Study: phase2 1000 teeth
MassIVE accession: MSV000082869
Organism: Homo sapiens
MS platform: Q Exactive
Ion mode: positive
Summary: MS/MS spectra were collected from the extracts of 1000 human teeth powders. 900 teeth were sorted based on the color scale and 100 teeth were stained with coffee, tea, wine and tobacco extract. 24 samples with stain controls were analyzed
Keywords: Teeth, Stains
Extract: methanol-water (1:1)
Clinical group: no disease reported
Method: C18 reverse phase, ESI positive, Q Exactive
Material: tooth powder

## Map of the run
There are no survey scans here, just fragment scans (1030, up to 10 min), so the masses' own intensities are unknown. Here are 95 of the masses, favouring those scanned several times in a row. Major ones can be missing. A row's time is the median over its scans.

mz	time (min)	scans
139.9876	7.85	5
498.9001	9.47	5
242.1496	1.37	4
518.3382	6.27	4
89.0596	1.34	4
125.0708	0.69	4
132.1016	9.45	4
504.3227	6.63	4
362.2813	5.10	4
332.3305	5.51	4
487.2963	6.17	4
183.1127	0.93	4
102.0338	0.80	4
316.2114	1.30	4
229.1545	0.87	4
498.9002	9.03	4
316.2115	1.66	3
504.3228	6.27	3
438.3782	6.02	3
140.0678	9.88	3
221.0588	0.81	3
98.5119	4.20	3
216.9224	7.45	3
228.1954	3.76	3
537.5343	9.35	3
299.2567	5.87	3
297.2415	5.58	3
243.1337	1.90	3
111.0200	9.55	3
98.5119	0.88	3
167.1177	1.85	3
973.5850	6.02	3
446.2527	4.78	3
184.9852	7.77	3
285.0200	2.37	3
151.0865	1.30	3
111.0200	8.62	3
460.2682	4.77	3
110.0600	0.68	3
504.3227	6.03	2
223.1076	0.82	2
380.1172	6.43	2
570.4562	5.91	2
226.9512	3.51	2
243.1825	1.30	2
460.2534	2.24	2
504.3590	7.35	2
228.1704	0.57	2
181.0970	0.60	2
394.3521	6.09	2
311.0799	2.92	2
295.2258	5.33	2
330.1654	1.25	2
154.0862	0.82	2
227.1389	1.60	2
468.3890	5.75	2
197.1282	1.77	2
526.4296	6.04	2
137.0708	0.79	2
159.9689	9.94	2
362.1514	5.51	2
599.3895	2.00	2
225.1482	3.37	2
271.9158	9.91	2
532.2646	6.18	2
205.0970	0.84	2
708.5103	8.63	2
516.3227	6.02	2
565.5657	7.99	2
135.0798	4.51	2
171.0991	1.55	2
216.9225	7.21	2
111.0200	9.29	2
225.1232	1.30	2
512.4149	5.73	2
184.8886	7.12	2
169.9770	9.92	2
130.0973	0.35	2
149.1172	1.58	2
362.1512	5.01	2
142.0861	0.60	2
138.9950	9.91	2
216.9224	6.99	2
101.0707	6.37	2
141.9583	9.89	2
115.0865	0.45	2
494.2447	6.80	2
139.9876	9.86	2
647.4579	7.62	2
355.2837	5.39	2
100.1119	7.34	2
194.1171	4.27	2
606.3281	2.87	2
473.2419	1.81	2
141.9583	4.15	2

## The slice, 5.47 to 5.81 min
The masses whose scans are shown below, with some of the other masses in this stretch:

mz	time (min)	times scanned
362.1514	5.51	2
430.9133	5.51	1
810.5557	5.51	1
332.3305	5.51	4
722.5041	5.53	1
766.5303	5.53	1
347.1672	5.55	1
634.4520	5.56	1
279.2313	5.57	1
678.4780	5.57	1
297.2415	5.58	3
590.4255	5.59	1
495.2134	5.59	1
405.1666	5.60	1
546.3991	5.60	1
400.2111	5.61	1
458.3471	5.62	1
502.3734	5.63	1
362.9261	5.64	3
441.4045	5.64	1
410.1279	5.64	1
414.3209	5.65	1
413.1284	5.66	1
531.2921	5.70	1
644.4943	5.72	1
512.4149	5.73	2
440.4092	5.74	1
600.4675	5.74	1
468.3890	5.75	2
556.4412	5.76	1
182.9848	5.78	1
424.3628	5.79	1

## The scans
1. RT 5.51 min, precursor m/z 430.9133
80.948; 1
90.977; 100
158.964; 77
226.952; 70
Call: Reads as salt cluster ion.

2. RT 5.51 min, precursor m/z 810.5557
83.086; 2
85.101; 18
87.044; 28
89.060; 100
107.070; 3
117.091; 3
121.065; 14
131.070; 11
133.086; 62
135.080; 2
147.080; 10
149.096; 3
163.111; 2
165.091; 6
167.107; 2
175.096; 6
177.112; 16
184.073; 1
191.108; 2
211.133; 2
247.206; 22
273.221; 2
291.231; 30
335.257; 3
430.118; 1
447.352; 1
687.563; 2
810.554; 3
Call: [M+NH4]+ of C41H76O14; a weak lead is CCCCCCCCCc1ccc(OCCOCCOCCOCCOCCOCCOCCOCCOCCOCCOCCOCCOCCO)cc1 or something close to it.
Chance of each structure for C41H76O14 [M+NH4]+: CCCCCCCCCc1ccc(OCCOCCOCCOCCOCCOCCOCCOCCOCCOCCOCCOCCOCCO)cc1: 23%; CCCCCCC(C)(C)c1ccc(OCCOCCOCCOCCOCCOCCOCCOCCOCCOCCOCCOCCOCCO)cc1: 5%; CCC(C)CCC(CC)c1ccc(OCCOCCOCCOCCOCCOCCOCCOCCOCCOCCOCCOCCOCCO)cc1: 5%; CCCCCC(C)(CC)c1ccc(OCCOCCOCCOCCOCCOCCOCCOCCOCCOCCOCCOCCOCCO)cc1: 3%; none of these: 64%
Annotated peaks: 810.554: precursor; 291.231: C19H31O2+; 247.206: C17H27O+; 177.112: C8H17O4+; 175.096: C8H15O4+; 165.091: C10H13O2+; 147.080: C10H11O+; 133.086: C6H13O3+; 131.070: C6H11O3+; 121.065: C8H9O+; 89.060: C4H9O2+; 87.044: C4H7O2+; 85.101: C6H13+

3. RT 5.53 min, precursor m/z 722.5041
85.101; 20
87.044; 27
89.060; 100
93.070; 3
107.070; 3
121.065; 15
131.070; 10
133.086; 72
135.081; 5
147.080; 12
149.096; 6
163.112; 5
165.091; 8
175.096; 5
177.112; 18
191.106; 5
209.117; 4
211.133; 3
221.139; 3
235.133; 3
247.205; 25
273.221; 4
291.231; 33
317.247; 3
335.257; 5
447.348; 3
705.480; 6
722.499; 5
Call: [M+NH4]+ of C37H68O12; a weak lead is CCCCCCCCCc1ccc(OCCOCCOCCOCCOCCOCCOCCOCCOCCOCCOCCO)cc1 or something close to it. Class: Phenol ethers.
Chance of each structure for C37H68O12 [M+NH4]+: CCCCCCCCCc1ccc(OCCOCCOCCOCCOCCOCCOCCOCCOCCOCCOCCO)cc1: 37%; CCCCCCC(C)(C)c1ccc(OCCOCCOCCOCCOCCOCCOCCOCCOCCOCCOCCO)cc1: 11%; CCC(C)CCC(CC)c1ccc(OCCOCCOCCOCCOCCOCCOCCOCCOCCOCCOCCO)cc1: 6%; none of these: 46%
Annotated peaks: 722.499: precursor; 705.480: C37H69O12+ loss of NH3; 335.257: C21H35O3+; 291.231: C19H31O2+; 273.221: C19H29O+; 247.205: C17H27O+; 209.117: C12H17O3+; 191.106: C12H15O2+; 177.112: C8H17O4+; 175.096: C8H15O4+; 165.091: C10H13O2+; 163.112: C11H15O+; 149.096: C10H13O+; 147.080: C10H11O+; 135.081: C9H11O+; 133.086: C6H13O3+; 131.070: C6H11O3+; 121.065: C8H9O+; 89.060: C4H9O2+; 87.044: C4H7O2+; 85.101: C6H13+

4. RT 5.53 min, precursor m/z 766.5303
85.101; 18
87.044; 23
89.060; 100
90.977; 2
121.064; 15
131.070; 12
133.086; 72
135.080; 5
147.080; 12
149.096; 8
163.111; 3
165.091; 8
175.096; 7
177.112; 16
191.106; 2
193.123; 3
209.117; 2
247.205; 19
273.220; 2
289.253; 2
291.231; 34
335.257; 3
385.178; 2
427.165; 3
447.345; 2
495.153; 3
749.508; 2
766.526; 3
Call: [M+NH4]+ of C39H72O13; a weak lead is CCCCCCCCCc1ccc(OCCOCCOCCOCCOCCOCCOCCOCCOCCOCCOCCOCCO)cc1 or something close to it.
Chance of each structure for C39H72O13 [M+NH4]+: CCCCCCCCCc1ccc(OCCOCCOCCOCCOCCOCCOCCOCCOCCOCCOCCOCCO)cc1: 33%; CCCCCCC(C)(C)c1ccc(OCCOCCOCCOCCOCCOCCOCCOCCOCCOCCOCCOCCO)cc1: 4%; none of these: 63%
Annotated peaks: 766.526: precursor; 291.231: C19H31O2+; 247.205: C17H27O+; 177.112: C8H17O4+; 175.096: C8H15O4+; 165.091: C10H13O2+; 149.096: C10H13O+; 147.080: C10H11O+; 135.080: C9H11O+; 133.086: C6H13O3+; 131.070: C6H11O3+; 121.064: C8H9O+; 89.060: C4H9O2+; 87.044: C4H7O2+; 85.101: C6H13+

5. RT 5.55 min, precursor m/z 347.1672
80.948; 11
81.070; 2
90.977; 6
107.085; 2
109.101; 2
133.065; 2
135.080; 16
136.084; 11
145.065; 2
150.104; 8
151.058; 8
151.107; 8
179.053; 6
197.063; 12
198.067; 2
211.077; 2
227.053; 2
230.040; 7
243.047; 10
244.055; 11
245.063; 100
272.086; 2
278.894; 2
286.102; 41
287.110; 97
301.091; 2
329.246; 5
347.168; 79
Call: Low-mass fragments fit 151.107 C5H15N2O3+, 135.080 C9H11O+. Tentative formulas, best first: C20H27O3S+, score 0.15. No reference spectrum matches.

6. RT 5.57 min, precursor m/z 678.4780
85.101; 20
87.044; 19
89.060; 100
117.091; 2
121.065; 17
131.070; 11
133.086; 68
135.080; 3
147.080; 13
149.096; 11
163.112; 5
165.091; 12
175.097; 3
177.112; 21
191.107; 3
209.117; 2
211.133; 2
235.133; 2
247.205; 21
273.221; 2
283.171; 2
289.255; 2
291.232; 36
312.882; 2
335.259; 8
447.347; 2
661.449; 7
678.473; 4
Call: [M+NH4]+ of C35H64O11; a weak lead is CCCCCCCCCc1ccc(OCCOCCOCCOCCOCCOCCOCCOCCOCCOCCO)cc1 or something close to it. Class: Phenol ethers.
Chance of each structure for C35H64O11 [M+NH4]+: CCCCCCCCCc1ccc(OCCOCCOCCOCCOCCOCCOCCOCCOCCOCCO)cc1: 18%; CCCCCCC(C)(C)c1ccc(OCCOCCOCCOCCOCCOCCOCCOCCOCCOCCO)cc1: 14%; CC(C)CC(C)CC(C)c1ccc(OCCOCCOCCOCCOCCOCCOCCOCCOCCOCCO)cc1: 6%; none of these: 62%
Annotated peaks: 678.473: precursor; 661.449: C35H65O11+ loss of NH3; 335.259: C21H35O3+; 291.232: C19H31O2+; 247.205: C17H27O+; 177.112: C8H17O4+; 165.091: C10H13O2+; 163.112: C11H15O+; 149.096: C10H13O+; 147.080: C10H11O+; 133.086: C6H13O3+; 131.070: C6H11O3+; 121.065: C8H9O+; 89.060: C4H9O2+; 87.044: C4H7O2+; 85.101: C6H13+

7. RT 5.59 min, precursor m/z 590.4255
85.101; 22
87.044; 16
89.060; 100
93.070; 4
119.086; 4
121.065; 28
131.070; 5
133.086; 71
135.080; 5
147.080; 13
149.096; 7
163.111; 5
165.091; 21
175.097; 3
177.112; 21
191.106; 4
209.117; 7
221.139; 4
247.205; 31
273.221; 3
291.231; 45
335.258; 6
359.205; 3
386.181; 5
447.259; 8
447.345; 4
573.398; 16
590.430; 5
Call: [M+NH4]+ of C31H56O9; a weak lead is CCCCCCCCCc1ccc(OCCOCCOCCOCCOCCOCCOCCOCCO)cc1 or something close to it. Class: Phenol ethers.
Chance of each structure for C31H56O9 [M+NH4]+: CCCCCCCCCc1ccc(OCCOCCOCCOCCOCCOCCOCCOCCO)cc1: 30%; CCCCCCC(C)(C)c1ccc(OCCOCCOCCOCCOCCOCCOCCOCCO)cc1: 20%; none of these: 50%
Annotated peaks: 590.430: precursor; 573.398: C31H57O9+ loss of NH3; 447.259: C22H39O9+; 291.231: C19H31O2+; 247.205: C17H27O+; 209.117: C12H17O3+; 165.091: C10H13O2+; 163.111: C11H15O+; 149.096: C10H13O+; 147.080: C10H11O+; 135.080: C9H11O+; 131.070: C6H11O3+; 121.065: C8H9O+; 87.044: C4H7O2+; 85.101: C6H13+

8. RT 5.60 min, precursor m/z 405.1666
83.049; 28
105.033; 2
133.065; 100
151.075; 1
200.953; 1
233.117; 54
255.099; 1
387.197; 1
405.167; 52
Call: Best ion formula, uncertain: C23H26NaO5+. A better scan would help confirm this.
Chance of each structure for C23H26O5 [M+Na]+: COc1ccc(C2CC(=O)c3c(OC)cc(OC)c(CC=C(C)C)c3O2)cc1: 11%; none of these: 89%
Annotated peaks: 405.167: precursor; 233.117: C14H17O3+; 133.065: C9H9O+; 83.049: C5H7O+

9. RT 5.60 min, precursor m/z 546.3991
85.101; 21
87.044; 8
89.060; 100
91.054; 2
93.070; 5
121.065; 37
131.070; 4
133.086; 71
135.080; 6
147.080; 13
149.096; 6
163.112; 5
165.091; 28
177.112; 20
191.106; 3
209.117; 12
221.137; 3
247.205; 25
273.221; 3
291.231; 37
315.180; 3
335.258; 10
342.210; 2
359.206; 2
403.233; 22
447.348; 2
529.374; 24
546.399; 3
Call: [M+NH4]+ of C29H52O8; a weak lead is CCCCCCCCCc1ccc(OCCOCCOCCOCCOCCOCCOCCO)cc1 or something close to it. Class: Benzene and substituted derivatives.
Chance of each structure for C29H52O8 [M+NH4]+: CCCCCCCCCc1ccc(OCCOCCOCCOCCOCCOCCOCCO)cc1: 22%; CCCCCCC(C)(C)c1ccc(OCCOCCOCCOCCOCCOCCOCCO)cc1: 18%; none of these: 60%
Annotated peaks: 546.399: precursor; 529.374: C29H53O8+ loss of NH3; 403.233: C20H35O8+; 291.231: C19H31O2+; 247.205: C17H27O+; 209.117: C12H17O3+; 165.091: C10H13O2+; 163.112: C11H15O+; 149.096: C10H13O+; 147.080: C10H11O+; 135.080: C9H11O+; 121.065: C8H9O+; 93.070: C7H9+; 87.044: C4H7O2+; 85.101: C6H13+

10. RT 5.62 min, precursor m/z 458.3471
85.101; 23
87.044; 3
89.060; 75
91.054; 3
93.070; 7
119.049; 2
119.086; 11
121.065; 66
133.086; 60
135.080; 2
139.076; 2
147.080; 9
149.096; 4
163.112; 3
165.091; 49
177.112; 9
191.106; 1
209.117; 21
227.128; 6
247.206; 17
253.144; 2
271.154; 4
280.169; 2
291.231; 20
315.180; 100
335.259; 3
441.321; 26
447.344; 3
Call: Ion C25H48NO6+, likely [M+NH4]+ of C25H44O6; structure open. Class: Benzene and substituted derivatives.
Chance of each structure for C25H44O6 [M+NH4]+: CCCCCCC(C)(C)c1ccc(OCCOCCOCCOCCOCCO)cc1: 28%; CCCCCCCCCc1ccc(OCCOCCOCCOCCOCCO)cc1: 14%; none of these: 58%
Annotated peaks: 441.321: C25H45O6+ loss of NH3; 315.180: C16H27O6+; 247.206: C17H27O+; 227.128: C12H19O4+; 209.117: C12H17O3+; 165.091: C10H13O2+; 147.080: C10H11O+; 121.065: C8H9O+; 119.086: C9H11+; 93.070: C7H9+; 85.101: C6H13+

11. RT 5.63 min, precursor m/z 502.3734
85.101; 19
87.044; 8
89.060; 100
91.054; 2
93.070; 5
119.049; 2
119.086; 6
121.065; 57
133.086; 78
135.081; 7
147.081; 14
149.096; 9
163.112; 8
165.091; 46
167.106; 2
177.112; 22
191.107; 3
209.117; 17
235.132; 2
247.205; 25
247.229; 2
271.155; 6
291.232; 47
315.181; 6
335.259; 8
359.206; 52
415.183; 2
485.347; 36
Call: Ion C27H52NO7+, likely [M+NH4]+ of C27H48O7; structure open. Class: Benzene and substituted derivatives.
Chance of each structure for C27H48O7 [M+NH4]+: CCCCCCC(C)(C)c1ccc(OCCOCCOCCOCCOCCOCCO)cc1: 21%; CCCCCCCCCc1ccc(OCCOCCOCCOCCOCCOCCO)cc1: 14%; none of these: 65%
Annotated peaks: 485.347: C27H49O7+ loss of NH3; 359.206: C18H31O7+; 315.181: C16H27O6+; 271.155: C14H23O5+; 247.205: C17H27O+; 209.117: C12H17O3+; 165.091: C10H13O2+; 163.112: C11H15O+; 149.096: C10H13O+; 147.081: C10H11O+; 135.081: C9H11O+; 121.065: C8H9O+; 119.086: C9H11+; 93.070: C7H9+; 87.044: C4H7O2+; 85.101: C6H13+

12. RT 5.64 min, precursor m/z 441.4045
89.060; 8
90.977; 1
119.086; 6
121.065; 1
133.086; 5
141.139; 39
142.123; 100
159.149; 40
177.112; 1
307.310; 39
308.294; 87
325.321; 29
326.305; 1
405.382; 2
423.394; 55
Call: [M+H]+ of C26H52N2O3; a weak lead is N-[2-(hexanoylamino)ethyl]-12-hydroxyoctadecanamide, CCCCCCC(O)CCCCCCCCCCC(=O)NCCNC(=O)CCCCC or something close to it. Class: Fatty Acyls.
Annotated peaks: 423.394: C26H51N2O2+ loss of H2O; 325.321: C20H41N2O+; 308.294: C20H38NO+; 307.310: C20H39N2+; 159.149: C8H19N2O+; 142.123: C8H16NO+; 141.139: C8H17N2+; 119.086: C9H11+

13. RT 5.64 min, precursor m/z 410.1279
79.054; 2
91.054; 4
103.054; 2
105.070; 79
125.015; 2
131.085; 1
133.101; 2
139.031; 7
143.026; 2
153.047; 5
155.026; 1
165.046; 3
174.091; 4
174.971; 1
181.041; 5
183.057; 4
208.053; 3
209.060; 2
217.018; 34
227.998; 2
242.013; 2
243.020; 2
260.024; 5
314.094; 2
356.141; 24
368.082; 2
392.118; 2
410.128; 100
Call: Ion C21H26Cl2NO3+, likely [M+H]+ of C21H25Cl2NO3; structure open.
Annotated peaks: 410.128: precursor; 356.141: C21H23ClNO2+; 260.024: C11H12Cl2NO2+; 217.018: C10H11Cl2O+; 183.057: C10H12ClO+; 181.041: C10H10ClO+; 174.091: C11H12NO+; 165.046: C10H10Cl+; 153.047: C9H10Cl+; 139.031: C8H8Cl+; 105.070: C8H9+; 91.054: C7H7+

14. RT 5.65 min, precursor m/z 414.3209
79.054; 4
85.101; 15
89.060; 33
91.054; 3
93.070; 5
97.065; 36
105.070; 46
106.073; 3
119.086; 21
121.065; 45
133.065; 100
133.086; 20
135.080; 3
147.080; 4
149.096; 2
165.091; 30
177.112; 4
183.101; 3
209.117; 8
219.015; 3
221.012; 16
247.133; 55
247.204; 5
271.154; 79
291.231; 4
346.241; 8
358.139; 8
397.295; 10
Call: Ion C23H44NO5+, likely [M+NH4]+ of C23H40O5; structure open.
Chance of each structure for C23H40O5 [M+NH4]+: nonoxynol 4, CCCCCCCCCc1ccc(OCCOCCOCCOCCO)cc1: 28%; CCCCCCC(C)(C)c1ccc(OCCOCCOCCOCCO)cc1: 24%; none of these: 48%
Annotated peaks: 397.295: C23H41O5+ loss of NH3; 271.154: C14H23O5+; 209.117: C12H17O3+; 165.091: C10H13O2+; 133.065: C9H9O+; 121.065: C8H9O+; 119.086: C9H11+; 105.070: C8H9+; 97.065: C6H9O+; 93.070: C7H9+; 85.101: C6H13+

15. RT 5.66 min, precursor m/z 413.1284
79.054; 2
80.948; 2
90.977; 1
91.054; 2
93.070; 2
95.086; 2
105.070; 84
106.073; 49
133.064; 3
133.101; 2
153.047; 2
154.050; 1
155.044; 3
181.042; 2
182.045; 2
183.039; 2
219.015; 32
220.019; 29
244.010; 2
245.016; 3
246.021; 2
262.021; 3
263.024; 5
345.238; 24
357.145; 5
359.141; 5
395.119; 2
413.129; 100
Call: Low-mass fragments fit 105.070 C8H9+. Formula: undetermined. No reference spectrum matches.

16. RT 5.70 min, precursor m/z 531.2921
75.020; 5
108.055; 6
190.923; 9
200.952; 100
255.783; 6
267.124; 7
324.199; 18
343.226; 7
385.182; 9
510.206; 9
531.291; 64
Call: Best ion formula, uncertain: C28H44NaO8+. Another ion of the same compound would help confirm this.

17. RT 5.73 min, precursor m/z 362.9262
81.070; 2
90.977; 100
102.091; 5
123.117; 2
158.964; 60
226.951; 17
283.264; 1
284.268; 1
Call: Reads as salt cluster ion.

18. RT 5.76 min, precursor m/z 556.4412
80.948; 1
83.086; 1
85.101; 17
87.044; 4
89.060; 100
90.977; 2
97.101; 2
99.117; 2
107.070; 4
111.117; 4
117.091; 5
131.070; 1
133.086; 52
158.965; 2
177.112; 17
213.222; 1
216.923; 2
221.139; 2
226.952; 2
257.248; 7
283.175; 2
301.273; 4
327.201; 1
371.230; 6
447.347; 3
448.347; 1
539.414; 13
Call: [M+NH4]+ of C28H58O9; a weak lead is Octaethylene glycol monododecyl ether, CCCCCCCCCCCCOCCOCCOCCOCCOCCOCCOCCOCCO or something close to it. Class: Organooxygen compounds.
Annotated peaks: 539.414: C28H59O9+ loss of NH3; 301.273: C18H37O3+; 257.248: C16H33O2+; 177.112: C8H17O4+; 133.086: C6H13O3+; 117.091: C6H13O2+; 111.117: C8H15+; 89.060: C4H9O2+; 87.044: C4H7O2+; 85.101: C6H13+

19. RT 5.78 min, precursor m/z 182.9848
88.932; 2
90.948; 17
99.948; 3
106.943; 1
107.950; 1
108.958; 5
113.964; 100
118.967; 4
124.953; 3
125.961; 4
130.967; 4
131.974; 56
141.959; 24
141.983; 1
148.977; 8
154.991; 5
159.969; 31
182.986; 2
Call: Reads as inorganic or metal-containing ion.

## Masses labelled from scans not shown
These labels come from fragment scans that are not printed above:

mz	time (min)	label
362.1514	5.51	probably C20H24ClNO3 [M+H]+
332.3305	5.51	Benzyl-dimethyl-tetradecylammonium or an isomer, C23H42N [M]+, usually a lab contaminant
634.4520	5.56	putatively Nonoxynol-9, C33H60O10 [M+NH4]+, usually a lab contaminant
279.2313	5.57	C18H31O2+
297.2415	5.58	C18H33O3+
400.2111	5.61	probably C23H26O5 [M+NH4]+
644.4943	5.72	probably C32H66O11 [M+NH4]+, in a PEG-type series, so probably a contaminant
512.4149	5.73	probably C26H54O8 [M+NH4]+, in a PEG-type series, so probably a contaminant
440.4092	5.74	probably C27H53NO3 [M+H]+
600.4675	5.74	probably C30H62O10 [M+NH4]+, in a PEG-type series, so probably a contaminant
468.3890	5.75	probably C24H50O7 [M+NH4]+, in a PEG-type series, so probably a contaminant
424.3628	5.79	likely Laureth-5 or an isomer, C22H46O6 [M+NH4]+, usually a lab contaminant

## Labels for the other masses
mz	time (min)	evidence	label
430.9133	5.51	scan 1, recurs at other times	probably a salt cluster ion (perhaps background, or a peak's tail)
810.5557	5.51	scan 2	tentatively CCCCCCCCCc1ccc(OCCOCCOCCOCCOCCOCCOCCOCCOCCOCCOCCOCCOCCO)cc1 or an isomer, C41H76O14 [M+NH4]+, usually a lab contaminant
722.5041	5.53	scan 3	tentatively CCCCCCCCCc1ccc(OCCOCCOCCOCCOCCOCCOCCOCCOCCOCCOCCO)cc1 or an isomer, C37H68O12 [M+NH4]+, usually a lab contaminant
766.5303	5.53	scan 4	tentatively CCCCCCCCCc1ccc(OCCOCCOCCOCCOCCOCCOCCOCCOCCOCCOCCOCCO)cc1 or an isomer, C39H72O13 [M+NH4]+, usually a lab contaminant
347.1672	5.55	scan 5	unassigned
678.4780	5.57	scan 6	tentatively CCCCCCCCCc1ccc(OCCOCCOCCOCCOCCOCCOCCOCCOCCOCCO)cc1 or an isomer, C35H64O11 [M+NH4]+, usually a lab contaminant
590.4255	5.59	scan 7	tentatively CCCCCCCCCc1ccc(OCCOCCOCCOCCOCCOCCOCCOCCO)cc1 or an isomer, C31H56O9 [M+NH4]+, usually a lab contaminant
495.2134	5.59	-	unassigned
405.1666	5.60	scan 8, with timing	probably [M+Na]+ of the molecule that gives 400.2111 (C23H26O5)
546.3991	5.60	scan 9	tentatively CCCCCCCCCc1ccc(OCCOCCOCCOCCOCCOCCOCCO)cc1 or an isomer, C29H52O8 [M+NH4]+, usually a lab contaminant
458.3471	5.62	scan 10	probably C25H44O6 [M+NH4]+, in a PEG-type series, so probably a contaminant
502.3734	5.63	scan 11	probably C27H48O7 [M+NH4]+, in a PEG-type series, so probably a contaminant
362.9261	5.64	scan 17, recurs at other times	probably a salt cluster ion (perhaps background, or a peak's tail)
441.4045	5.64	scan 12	tentatively N-[2-(hexanoylamino)ethyl]-12-hydroxyoctadecanamide or an isomer, C26H52N2O3 [M+H]+
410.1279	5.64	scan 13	probably C21H25Cl2NO3 [M+H]+
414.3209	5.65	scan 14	probably C23H40O5 [M+NH4]+, in a PEG-type series, so probably a contaminant
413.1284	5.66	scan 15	unassigned
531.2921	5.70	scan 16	tentatively C28H44NaO8+
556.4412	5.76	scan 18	tentatively Octaethylene glycol monododecyl ether or an isomer, C28H58O9 [M+NH4]+, usually a lab contaminant
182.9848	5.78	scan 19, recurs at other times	probably an inorganic or metal-containing ion (perhaps background, or a peak's tail)

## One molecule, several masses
- At 5.61 min, 2 masses probably come from one molecule, C23H26O5: 400.2111 [M+NH4]+ and 405.1666 [M+Na]+.